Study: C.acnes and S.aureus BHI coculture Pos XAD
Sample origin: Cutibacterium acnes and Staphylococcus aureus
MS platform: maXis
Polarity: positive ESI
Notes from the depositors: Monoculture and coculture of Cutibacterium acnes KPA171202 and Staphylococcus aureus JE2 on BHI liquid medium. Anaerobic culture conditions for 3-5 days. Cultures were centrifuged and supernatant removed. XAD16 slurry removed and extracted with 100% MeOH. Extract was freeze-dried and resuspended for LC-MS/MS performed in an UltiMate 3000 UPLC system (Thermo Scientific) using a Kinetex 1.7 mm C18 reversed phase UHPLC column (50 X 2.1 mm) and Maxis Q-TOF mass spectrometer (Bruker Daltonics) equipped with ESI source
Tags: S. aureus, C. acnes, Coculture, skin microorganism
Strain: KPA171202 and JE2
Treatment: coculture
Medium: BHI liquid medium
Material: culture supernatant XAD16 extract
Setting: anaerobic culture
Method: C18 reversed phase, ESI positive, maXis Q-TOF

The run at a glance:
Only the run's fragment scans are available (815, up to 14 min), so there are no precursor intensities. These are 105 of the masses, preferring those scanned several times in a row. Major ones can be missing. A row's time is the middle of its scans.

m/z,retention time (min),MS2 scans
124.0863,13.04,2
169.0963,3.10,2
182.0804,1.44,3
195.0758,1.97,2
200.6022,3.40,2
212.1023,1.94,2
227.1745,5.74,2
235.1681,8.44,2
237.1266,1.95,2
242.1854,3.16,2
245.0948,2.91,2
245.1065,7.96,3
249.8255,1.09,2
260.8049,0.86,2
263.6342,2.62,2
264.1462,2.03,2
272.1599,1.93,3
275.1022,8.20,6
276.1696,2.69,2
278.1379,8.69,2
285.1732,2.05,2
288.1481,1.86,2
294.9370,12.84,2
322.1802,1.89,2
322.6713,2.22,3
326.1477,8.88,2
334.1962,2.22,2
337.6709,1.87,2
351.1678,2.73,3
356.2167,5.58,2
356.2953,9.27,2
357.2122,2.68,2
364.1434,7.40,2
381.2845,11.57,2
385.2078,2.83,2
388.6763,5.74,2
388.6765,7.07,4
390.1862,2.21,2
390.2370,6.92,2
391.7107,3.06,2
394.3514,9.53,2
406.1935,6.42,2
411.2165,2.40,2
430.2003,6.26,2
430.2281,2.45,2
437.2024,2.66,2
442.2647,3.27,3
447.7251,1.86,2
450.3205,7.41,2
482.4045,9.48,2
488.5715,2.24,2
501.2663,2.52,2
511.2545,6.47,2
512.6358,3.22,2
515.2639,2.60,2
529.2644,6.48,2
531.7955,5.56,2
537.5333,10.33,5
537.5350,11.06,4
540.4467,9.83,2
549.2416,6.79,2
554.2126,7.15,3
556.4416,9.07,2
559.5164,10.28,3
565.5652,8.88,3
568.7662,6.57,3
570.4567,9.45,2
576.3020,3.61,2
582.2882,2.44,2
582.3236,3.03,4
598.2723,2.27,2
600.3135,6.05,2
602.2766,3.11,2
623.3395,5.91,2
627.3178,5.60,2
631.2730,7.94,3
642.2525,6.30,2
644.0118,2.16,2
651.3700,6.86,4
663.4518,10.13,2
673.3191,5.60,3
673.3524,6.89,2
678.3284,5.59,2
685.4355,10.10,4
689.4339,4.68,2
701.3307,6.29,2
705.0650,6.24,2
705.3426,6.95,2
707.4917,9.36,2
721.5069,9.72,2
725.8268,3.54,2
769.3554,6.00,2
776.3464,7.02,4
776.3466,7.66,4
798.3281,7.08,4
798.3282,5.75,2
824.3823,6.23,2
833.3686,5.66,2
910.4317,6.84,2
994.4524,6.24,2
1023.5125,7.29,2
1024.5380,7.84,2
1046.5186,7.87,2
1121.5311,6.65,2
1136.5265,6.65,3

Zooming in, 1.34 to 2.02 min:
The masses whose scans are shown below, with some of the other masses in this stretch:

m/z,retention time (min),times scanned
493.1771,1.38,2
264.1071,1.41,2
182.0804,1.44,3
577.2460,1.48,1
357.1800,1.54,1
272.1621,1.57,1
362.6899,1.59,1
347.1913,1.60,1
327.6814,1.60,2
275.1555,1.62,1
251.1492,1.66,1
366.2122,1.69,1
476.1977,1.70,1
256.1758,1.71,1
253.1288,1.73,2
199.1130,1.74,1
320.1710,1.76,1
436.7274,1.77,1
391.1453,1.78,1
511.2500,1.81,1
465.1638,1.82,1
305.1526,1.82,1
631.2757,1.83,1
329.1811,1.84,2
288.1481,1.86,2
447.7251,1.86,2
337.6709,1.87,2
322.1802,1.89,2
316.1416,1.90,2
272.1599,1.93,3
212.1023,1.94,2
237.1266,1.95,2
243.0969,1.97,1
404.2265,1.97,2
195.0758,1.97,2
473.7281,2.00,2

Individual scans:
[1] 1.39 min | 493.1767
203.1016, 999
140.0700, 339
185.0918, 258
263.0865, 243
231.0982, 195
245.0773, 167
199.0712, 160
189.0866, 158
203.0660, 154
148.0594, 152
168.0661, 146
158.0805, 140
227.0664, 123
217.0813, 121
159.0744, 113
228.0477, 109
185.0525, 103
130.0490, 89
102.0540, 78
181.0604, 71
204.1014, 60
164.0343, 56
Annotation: C18H29N4O12+; most likely C18H28N4O12 as [M+H]+. No structure assigned. Estimated probability 0.89.
Peak formulas, by exact mass: m/z 102.0540 C4H8NO2+; m/z 130.0490 C5H8NO3+; m/z 140.0700 C7H10NO2+; m/z 148.0594 C5H10NO4+; m/z 158.0805 C7H12NO3+; m/z 164.0343 C8H6NO3+; m/z 181.0604 C8H9N2O3+; m/z 185.0918 C8H13N2O3+; m/z 189.0866 C7H13N2O4+; m/z 199.0712 C8H11N2O4+; m/z 203.0660 C7H11N2O5+; m/z 203.1016 C8H15N2O4+; m/z 204.1014 C12H14NO2+; m/z 217.0813 C8H13N2O5+; m/z 227.0664 C9H11N2O5+; m/z 231.0982 C9H15N2O5+; m/z 245.0773 C9H13N2O6+; m/z 263.0865 C9H15N2O7+
Chance of each structure for C18H28N4O12 [M+H]+: CC(O)C(N)C(=O)NC(CCC(=O)O)C(=O)NC(CC(=O)O)C(=O)NC(CCC(=O)O)C(=O)O (in silico): 0.12; not listed: 0.88

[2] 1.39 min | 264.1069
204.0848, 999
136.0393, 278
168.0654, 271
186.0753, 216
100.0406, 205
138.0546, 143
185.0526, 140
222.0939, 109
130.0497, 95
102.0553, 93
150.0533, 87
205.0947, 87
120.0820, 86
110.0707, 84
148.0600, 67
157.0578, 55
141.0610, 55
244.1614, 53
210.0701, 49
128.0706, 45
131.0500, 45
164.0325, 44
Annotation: Tentative composition C10H18NO7+. Estimated probability 0.78.
Peak formulas, by exact mass: m/z 102.0553 C4H8NO2+; m/z 128.0706 C6H10NO2+; m/z 130.0497 C5H8NO3+; m/z 136.0393 C7H6NO2+; m/z 138.0546 C7H8NO2+; m/z 148.0600 C5H10NO4+; m/z 168.0654 C8H10NO3+; m/z 186.0753 C8H12NO4+ (C2H6O3 lost); m/z 204.0848 C8H14NO5+ (C2H4O2 lost)

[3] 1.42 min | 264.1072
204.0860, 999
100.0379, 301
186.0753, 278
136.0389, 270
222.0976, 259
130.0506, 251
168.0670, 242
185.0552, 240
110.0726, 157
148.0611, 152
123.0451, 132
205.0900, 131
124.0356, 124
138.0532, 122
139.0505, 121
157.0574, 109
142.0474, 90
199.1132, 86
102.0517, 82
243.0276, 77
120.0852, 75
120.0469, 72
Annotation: C10H18NO7+; most likely C10H17NO7 as [M+H]+. No structure assigned. This scan alone may not settle the call. Estimated probability 0.81.
Peak formulas, by exact mass: m/z 136.0389 C7H6NO2+; m/z 186.0753 C8H12NO4+ (C2H6O3 lost); m/z 204.0860 C8H14NO5+ (C2H4O2 lost); m/z 222.0976 C8H16NO6+ (C2H2O lost)

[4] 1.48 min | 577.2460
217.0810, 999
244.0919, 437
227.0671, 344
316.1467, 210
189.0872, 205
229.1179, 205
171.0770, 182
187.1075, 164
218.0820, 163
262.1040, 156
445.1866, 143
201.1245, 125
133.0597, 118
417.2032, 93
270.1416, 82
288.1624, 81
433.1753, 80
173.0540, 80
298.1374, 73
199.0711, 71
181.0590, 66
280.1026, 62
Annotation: C22H37N6O12+; most likely C22H36N6O12 as [M+H]+. No structure assigned. Estimated probability 0.90.
Peak formulas, by exact mass: m/z 133.0597 C4H9N2O3+; m/z 171.0770 C7H11N2O3+; m/z 187.1075 C8H15N2O3+; m/z 201.1245 C12H15N3+•; m/z 217.0810 C8H13N2O5+; m/z 227.0671 C10H7N6O+; m/z 244.0919 C9H14N3O5+; m/z 433.1753 C13H29N4O12+; m/z 445.1866 C13H29N6O11+

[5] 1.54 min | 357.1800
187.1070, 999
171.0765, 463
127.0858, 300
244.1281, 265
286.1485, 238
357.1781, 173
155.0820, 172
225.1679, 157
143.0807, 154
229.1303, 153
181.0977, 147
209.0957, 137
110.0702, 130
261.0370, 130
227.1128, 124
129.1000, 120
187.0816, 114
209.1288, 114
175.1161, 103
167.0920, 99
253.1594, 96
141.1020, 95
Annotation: Tentative composition C20H25N2O4+. Estimated probability 0.59.
Peak formulas, by exact mass: m/z 127.0858 C6H11N2O+; m/z 141.1020 C7H13N2O+; m/z 143.0807 C6H11N2O2+; m/z 155.0820 C7H11N2O2+; m/z 171.0765 C7H11N2O3+; m/z 181.0977 C9H13N2O2+; m/z 187.1070 C8H15N2O3+; m/z 209.0957 C15H13O+; m/z 209.1288 C11H17N2O2+; m/z 253.1594 C18H21O+; m/z 357.1781 precursor
Chance of each structure for C20H24N2O4 [M+H]+: CCOC(=O)N1CCN(Cc2cc(=O)oc3cc4c(cc23)CCC4)CC1: 0.10; not listed: 0.90

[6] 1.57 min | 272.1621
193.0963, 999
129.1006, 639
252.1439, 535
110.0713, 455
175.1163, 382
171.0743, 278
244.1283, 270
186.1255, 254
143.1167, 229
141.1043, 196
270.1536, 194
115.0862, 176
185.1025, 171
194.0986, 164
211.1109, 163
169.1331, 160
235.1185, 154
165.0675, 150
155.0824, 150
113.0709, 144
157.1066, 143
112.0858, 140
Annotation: Small ions: 115.0862 C5H11N2O+, 113.0709 C5H9N2O+, 112.0858 C5H10N3+.

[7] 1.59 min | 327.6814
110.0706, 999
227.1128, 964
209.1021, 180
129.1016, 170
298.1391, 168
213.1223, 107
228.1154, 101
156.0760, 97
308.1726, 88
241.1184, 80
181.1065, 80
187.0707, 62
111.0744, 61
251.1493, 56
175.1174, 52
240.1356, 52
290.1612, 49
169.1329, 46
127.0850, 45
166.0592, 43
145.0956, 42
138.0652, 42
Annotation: Small ions: 110.0706 C5H8N3+.

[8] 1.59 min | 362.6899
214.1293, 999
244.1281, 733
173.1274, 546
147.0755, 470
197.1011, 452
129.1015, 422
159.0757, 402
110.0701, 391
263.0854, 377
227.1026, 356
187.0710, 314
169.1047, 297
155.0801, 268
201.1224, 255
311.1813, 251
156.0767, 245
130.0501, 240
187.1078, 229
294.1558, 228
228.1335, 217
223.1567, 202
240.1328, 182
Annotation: Small ions: 159.0757 C6H11N2O3+, 147.0755 C5H11N2O3+, 130.0501 C5H8NO3+, 110.0701 C5H8N3+.

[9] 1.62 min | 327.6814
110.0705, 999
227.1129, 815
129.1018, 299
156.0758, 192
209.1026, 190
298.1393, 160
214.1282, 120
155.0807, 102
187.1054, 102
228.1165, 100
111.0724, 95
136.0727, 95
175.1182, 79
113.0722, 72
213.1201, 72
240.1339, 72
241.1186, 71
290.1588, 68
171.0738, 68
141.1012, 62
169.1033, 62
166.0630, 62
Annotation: Small ions: 110.0705 C5H8N3+.

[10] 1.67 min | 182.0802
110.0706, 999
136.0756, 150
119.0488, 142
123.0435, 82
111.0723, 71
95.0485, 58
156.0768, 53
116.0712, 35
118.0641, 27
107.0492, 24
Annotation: [M+H]+ of C9H11NO3: Tyrosine, NC(Cc1ccc(O)cc1)C(=O)O. Much of the strong signal is not assigned to this ion.

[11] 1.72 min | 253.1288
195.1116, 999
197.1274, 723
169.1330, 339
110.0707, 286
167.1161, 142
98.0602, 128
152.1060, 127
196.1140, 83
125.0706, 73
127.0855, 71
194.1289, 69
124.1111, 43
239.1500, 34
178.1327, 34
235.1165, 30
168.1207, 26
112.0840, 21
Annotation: [M+H]+ of C11H16N4O3; a weak lead is Pro-His, O=C(O)C(Cc1cnc[nH]1)NC(=O)C1CCCN1 or something close to it. Estimated probability 0.51.
Peak formulas, by exact mass: m/z 98.0602 C5H8NO+; m/z 110.0707 C5H8N3+; m/z 124.1111 C8H14N+; m/z 125.0706 C6H9N2O+; m/z 127.0855 C6H11N2O+; m/z 152.1060 C9H14NO+; m/z 169.1330 C9H17N2O+ (C2N2O2 lost); m/z 194.1289 C10H16N3O+ (CHNO2 lost); m/z 195.1116 C10H15N2O2+ (CH2N2O lost); m/z 197.1274 C10H17N2O2+ (CN2O lost)
Chance of each structure for C11H16N4O3 [M+H]+: Pro-His, O=C(O)C(Cc1cnc[nH]1)NC(=O)C1CCCN1: 0.39; Histidylproline, NC(Cc1c[nH]cn1)C(=O)N1CCCC1C(=O)O: 0.06; not listed: 0.55

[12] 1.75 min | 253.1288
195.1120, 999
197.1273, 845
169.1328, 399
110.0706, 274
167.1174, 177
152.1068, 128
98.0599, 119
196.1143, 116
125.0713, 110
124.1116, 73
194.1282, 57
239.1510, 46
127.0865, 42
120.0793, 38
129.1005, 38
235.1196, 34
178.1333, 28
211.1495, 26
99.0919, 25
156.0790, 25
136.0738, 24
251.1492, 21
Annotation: [M+H]+ of C11H16N4O3; a weak lead is Pro-His, O=C(O)C(Cc1cnc[nH]1)NC(=O)C1CCCN1 or something close to it. Estimated probability 0.51.
Peak formulas, by exact mass: m/z 98.0599 C5H8NO+; m/z 110.0706 C5H8N3+; m/z 124.1116 C8H14N+; m/z 125.0713 C6H9N2O+; m/z 127.0865 C6H11N2O+; m/z 152.1068 C9H14NO+; m/z 167.1174 C9H15N2O+ (C2H2N2O2 lost); m/z 169.1328 C9H17N2O+ (C2N2O2 lost); m/z 194.1282 C10H16N3O+ (CHNO2 lost); m/z 195.1120 C10H15N2O2+ (CH2N2O lost); m/z 197.1273 C10H17N2O2+ (CN2O lost)
Chance of each structure for C11H16N4O3 [M+H]+: Pro-His, O=C(O)C(Cc1cnc[nH]1)NC(=O)C1CCCN1: 0.39; Histidylproline, NC(Cc1c[nH]cn1)C(=O)N1CCCC1C(=O)O: 0.06; not listed: 0.55

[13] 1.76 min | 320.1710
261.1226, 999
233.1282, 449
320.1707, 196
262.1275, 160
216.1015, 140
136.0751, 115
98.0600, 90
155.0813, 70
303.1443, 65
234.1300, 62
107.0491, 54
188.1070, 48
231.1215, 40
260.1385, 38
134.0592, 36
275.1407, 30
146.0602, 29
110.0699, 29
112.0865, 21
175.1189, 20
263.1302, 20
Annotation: [M+H]+ of C15H21N5O3; a weak lead is N=C(N)NCCCC1NC(=O)C(Cc2ccc(O)cc2)NC1=O or something close to it. Estimated probability 0.67.
Peak formulas, by exact mass: m/z 98.0600 C5H8NO+; m/z 107.0491 C7H7O+; m/z 136.0751 C8H10NO+; m/z 155.0813 C7H11N2O2+; m/z 188.1070 C12H14NO+; m/z 216.1015 C13H14NO2+; m/z 233.1282 C13H17N2O2+ (C2H5N3O lost); m/z 261.1226 C14H17N2O3+ (CH5N3 lost); m/z 303.1443 C15H19N4O3+ (NH3 lost); m/z 320.1707 precursor

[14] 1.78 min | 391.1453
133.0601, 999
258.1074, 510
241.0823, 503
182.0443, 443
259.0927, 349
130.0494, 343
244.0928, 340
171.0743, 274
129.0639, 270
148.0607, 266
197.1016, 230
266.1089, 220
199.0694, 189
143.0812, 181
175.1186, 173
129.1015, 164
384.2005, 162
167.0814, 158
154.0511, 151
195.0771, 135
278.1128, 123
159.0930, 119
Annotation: [M+H]+ of C14H22N4O9; a weak lead is Glu-Glu-Asn, NC(=O)CC(NC(=O)C(CCC(=O)O)NC(=O)C(N)CCC(=O)O)C(=O)O or something close to it. Estimated probability 0.51.
Peak formulas, by exact mass: m/z 129.1015 C6H13N2O+; m/z 130.0494 C5H8NO3+; m/z 133.0601 C4H9N2O3+; m/z 143.0812 C6H11N2O2+; m/z 148.0607 C5H10NO4+; m/z 167.0814 C8H11N2O2+; m/z 175.1186 C6H15N4O2+; m/z 182.0443 C8H8NO4+; m/z 241.0823 C10H13N2O5+; m/z 244.0928 C9H14N3O5+; m/z 258.1074 C10H16N3O5+; m/z 259.0927 C10H15N2O6+; m/z 278.1128 C13H16N3O4+

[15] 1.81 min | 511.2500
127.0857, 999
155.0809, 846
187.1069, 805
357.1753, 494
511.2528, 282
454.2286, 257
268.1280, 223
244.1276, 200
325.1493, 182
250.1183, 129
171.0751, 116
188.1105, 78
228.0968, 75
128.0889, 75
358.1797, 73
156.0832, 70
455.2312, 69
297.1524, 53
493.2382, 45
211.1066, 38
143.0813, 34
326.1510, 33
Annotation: [M+H]+ of C22H34N6O8; a weak lead is CC(NC(=O)C1CCCN1C(=O)CNC(=O)C1CC(O)CN1C(=O)C1CCCN1C(=O)CN)C(=O)O or something close to it. Estimated probability 0.57.
Peak formulas, by exact mass: m/z 127.0857 C6H11N2O+; m/z 155.0809 C7H11N2O2+; m/z 171.0751 C7H11N2O3+; m/z 187.1069 C8H15N2O3+; m/z 228.0968 C9H14N3O4+; m/z 244.1276 C10H18N3O4+; m/z 250.1183 C12H16N3O3+; m/z 268.1280 C12H18N3O4+; m/z 325.1493 C14H21N4O5+; m/z 357.1753 C15H25N4O6+; m/z 454.2286 C20H32N5O7+ (C2H3NO lost); m/z 493.2382 C22H33N6O7+ (H2O lost); m/z 511.2528 precursor

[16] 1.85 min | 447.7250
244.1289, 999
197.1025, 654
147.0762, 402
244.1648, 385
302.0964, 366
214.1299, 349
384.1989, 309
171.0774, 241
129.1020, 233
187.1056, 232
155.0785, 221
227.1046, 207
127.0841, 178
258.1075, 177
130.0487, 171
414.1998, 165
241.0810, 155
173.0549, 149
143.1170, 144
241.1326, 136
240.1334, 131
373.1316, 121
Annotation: Small ions: 173.0549 C6H9N2O4+, 130.0487 C5H8NO3+.

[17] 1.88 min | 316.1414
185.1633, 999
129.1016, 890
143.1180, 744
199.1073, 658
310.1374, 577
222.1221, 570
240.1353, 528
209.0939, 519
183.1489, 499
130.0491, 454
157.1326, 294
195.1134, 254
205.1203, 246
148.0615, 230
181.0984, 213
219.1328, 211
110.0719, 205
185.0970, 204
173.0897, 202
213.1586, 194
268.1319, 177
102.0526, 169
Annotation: Formula candidates: C13H23N3O4P+, score 0.10. Small ions: 143.1180 C7H15N2O+, 130.0491 C5H8NO3+.

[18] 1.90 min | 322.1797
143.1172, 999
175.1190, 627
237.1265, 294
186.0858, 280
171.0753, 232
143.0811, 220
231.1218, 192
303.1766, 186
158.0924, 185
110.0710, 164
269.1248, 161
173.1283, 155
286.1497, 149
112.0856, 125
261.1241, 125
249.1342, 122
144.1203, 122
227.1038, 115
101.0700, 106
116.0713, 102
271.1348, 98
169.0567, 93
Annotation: Small ions: 143.0811 C6H11N2O2+, 101.0700 C4H9N2O+.

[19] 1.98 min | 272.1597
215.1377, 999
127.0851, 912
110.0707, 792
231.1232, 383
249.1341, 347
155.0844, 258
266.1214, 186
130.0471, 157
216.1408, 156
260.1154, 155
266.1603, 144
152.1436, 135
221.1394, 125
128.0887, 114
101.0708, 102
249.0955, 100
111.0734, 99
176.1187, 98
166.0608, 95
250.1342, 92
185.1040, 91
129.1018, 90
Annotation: Tentative composition C12H22N3O4+. This scan alone may not settle the call.

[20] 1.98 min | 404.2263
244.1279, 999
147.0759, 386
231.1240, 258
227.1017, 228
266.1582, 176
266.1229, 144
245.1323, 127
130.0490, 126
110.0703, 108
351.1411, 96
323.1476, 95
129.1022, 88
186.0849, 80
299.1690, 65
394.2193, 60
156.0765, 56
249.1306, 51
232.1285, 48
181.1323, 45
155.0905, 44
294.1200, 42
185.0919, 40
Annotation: Small ions: 147.0759 C5H11N2O3+, 130.0490 C5H8NO3+, 129.1022 C6H13N2O+, 110.0703 C5H8N3+.

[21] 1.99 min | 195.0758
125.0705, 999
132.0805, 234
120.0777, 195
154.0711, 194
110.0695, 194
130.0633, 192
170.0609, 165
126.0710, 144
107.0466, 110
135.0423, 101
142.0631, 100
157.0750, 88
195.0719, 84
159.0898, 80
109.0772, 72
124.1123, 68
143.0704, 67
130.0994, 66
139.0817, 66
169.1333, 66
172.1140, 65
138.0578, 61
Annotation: Composition C9H11N2O3+; not identified further. This scan alone may not settle the call.

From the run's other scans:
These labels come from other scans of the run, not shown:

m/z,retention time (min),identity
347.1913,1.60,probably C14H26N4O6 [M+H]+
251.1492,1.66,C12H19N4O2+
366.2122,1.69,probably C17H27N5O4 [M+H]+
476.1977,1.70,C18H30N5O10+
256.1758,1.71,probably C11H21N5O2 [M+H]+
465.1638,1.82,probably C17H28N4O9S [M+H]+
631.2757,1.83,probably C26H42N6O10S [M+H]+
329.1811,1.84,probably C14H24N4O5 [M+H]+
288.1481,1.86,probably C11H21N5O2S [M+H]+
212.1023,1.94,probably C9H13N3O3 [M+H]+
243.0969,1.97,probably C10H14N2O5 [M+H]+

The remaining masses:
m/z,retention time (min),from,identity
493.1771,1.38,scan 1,probably C18H28N4O12 [M+H]+
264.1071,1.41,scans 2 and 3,probably C10H17NO7 [M+H]+
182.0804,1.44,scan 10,"likely Tyrosine, C9H11NO3 [M+H]+ (the spectrum may be mixed)"
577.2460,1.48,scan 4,probably C22H36N6O12 [M+H]+
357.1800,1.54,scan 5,tentatively C20H25N2O4+
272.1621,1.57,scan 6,unknown
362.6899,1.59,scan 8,unknown
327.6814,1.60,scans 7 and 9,unknown
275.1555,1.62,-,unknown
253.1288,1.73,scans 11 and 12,"tentatively Pro-His or an isomer, C11H16N4O3 [M+H]+"
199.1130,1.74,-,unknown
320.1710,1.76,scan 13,"tentatively N=C(N)NCCCC1NC(=O)C(Cc2ccc(O)cc2)NC1=O or an isomer, C15H21N5O3 [M+H]+"
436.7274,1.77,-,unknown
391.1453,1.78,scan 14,"tentatively Glu-Glu-Asn or an isomer, C14H22N4O9 [M+H]+"
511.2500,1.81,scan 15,"tentatively CC(NC(=O)C1CCCN1C(=O)CNC(=O)C1CC(O)CN1C(=O)C1CCCN1C(=O)CN)C(=O)O or an isomer, C22H34N6O8 [M+H]+"
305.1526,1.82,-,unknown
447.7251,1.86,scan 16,unknown
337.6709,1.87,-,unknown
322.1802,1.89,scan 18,unknown
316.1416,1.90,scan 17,unknown
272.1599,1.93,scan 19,tentatively C12H22N3O4+
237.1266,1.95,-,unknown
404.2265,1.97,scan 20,unknown
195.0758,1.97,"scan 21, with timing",probably [M+H-NH3]+ of the molecule that gives 212.1023 (C9H13N3O3)
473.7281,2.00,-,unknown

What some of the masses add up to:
- At 1.94 min, 2 masses probably come from one molecule, C9H13N3O3: 212.1023 [M+H]+ and 195.0758 [M+H-NH3]+.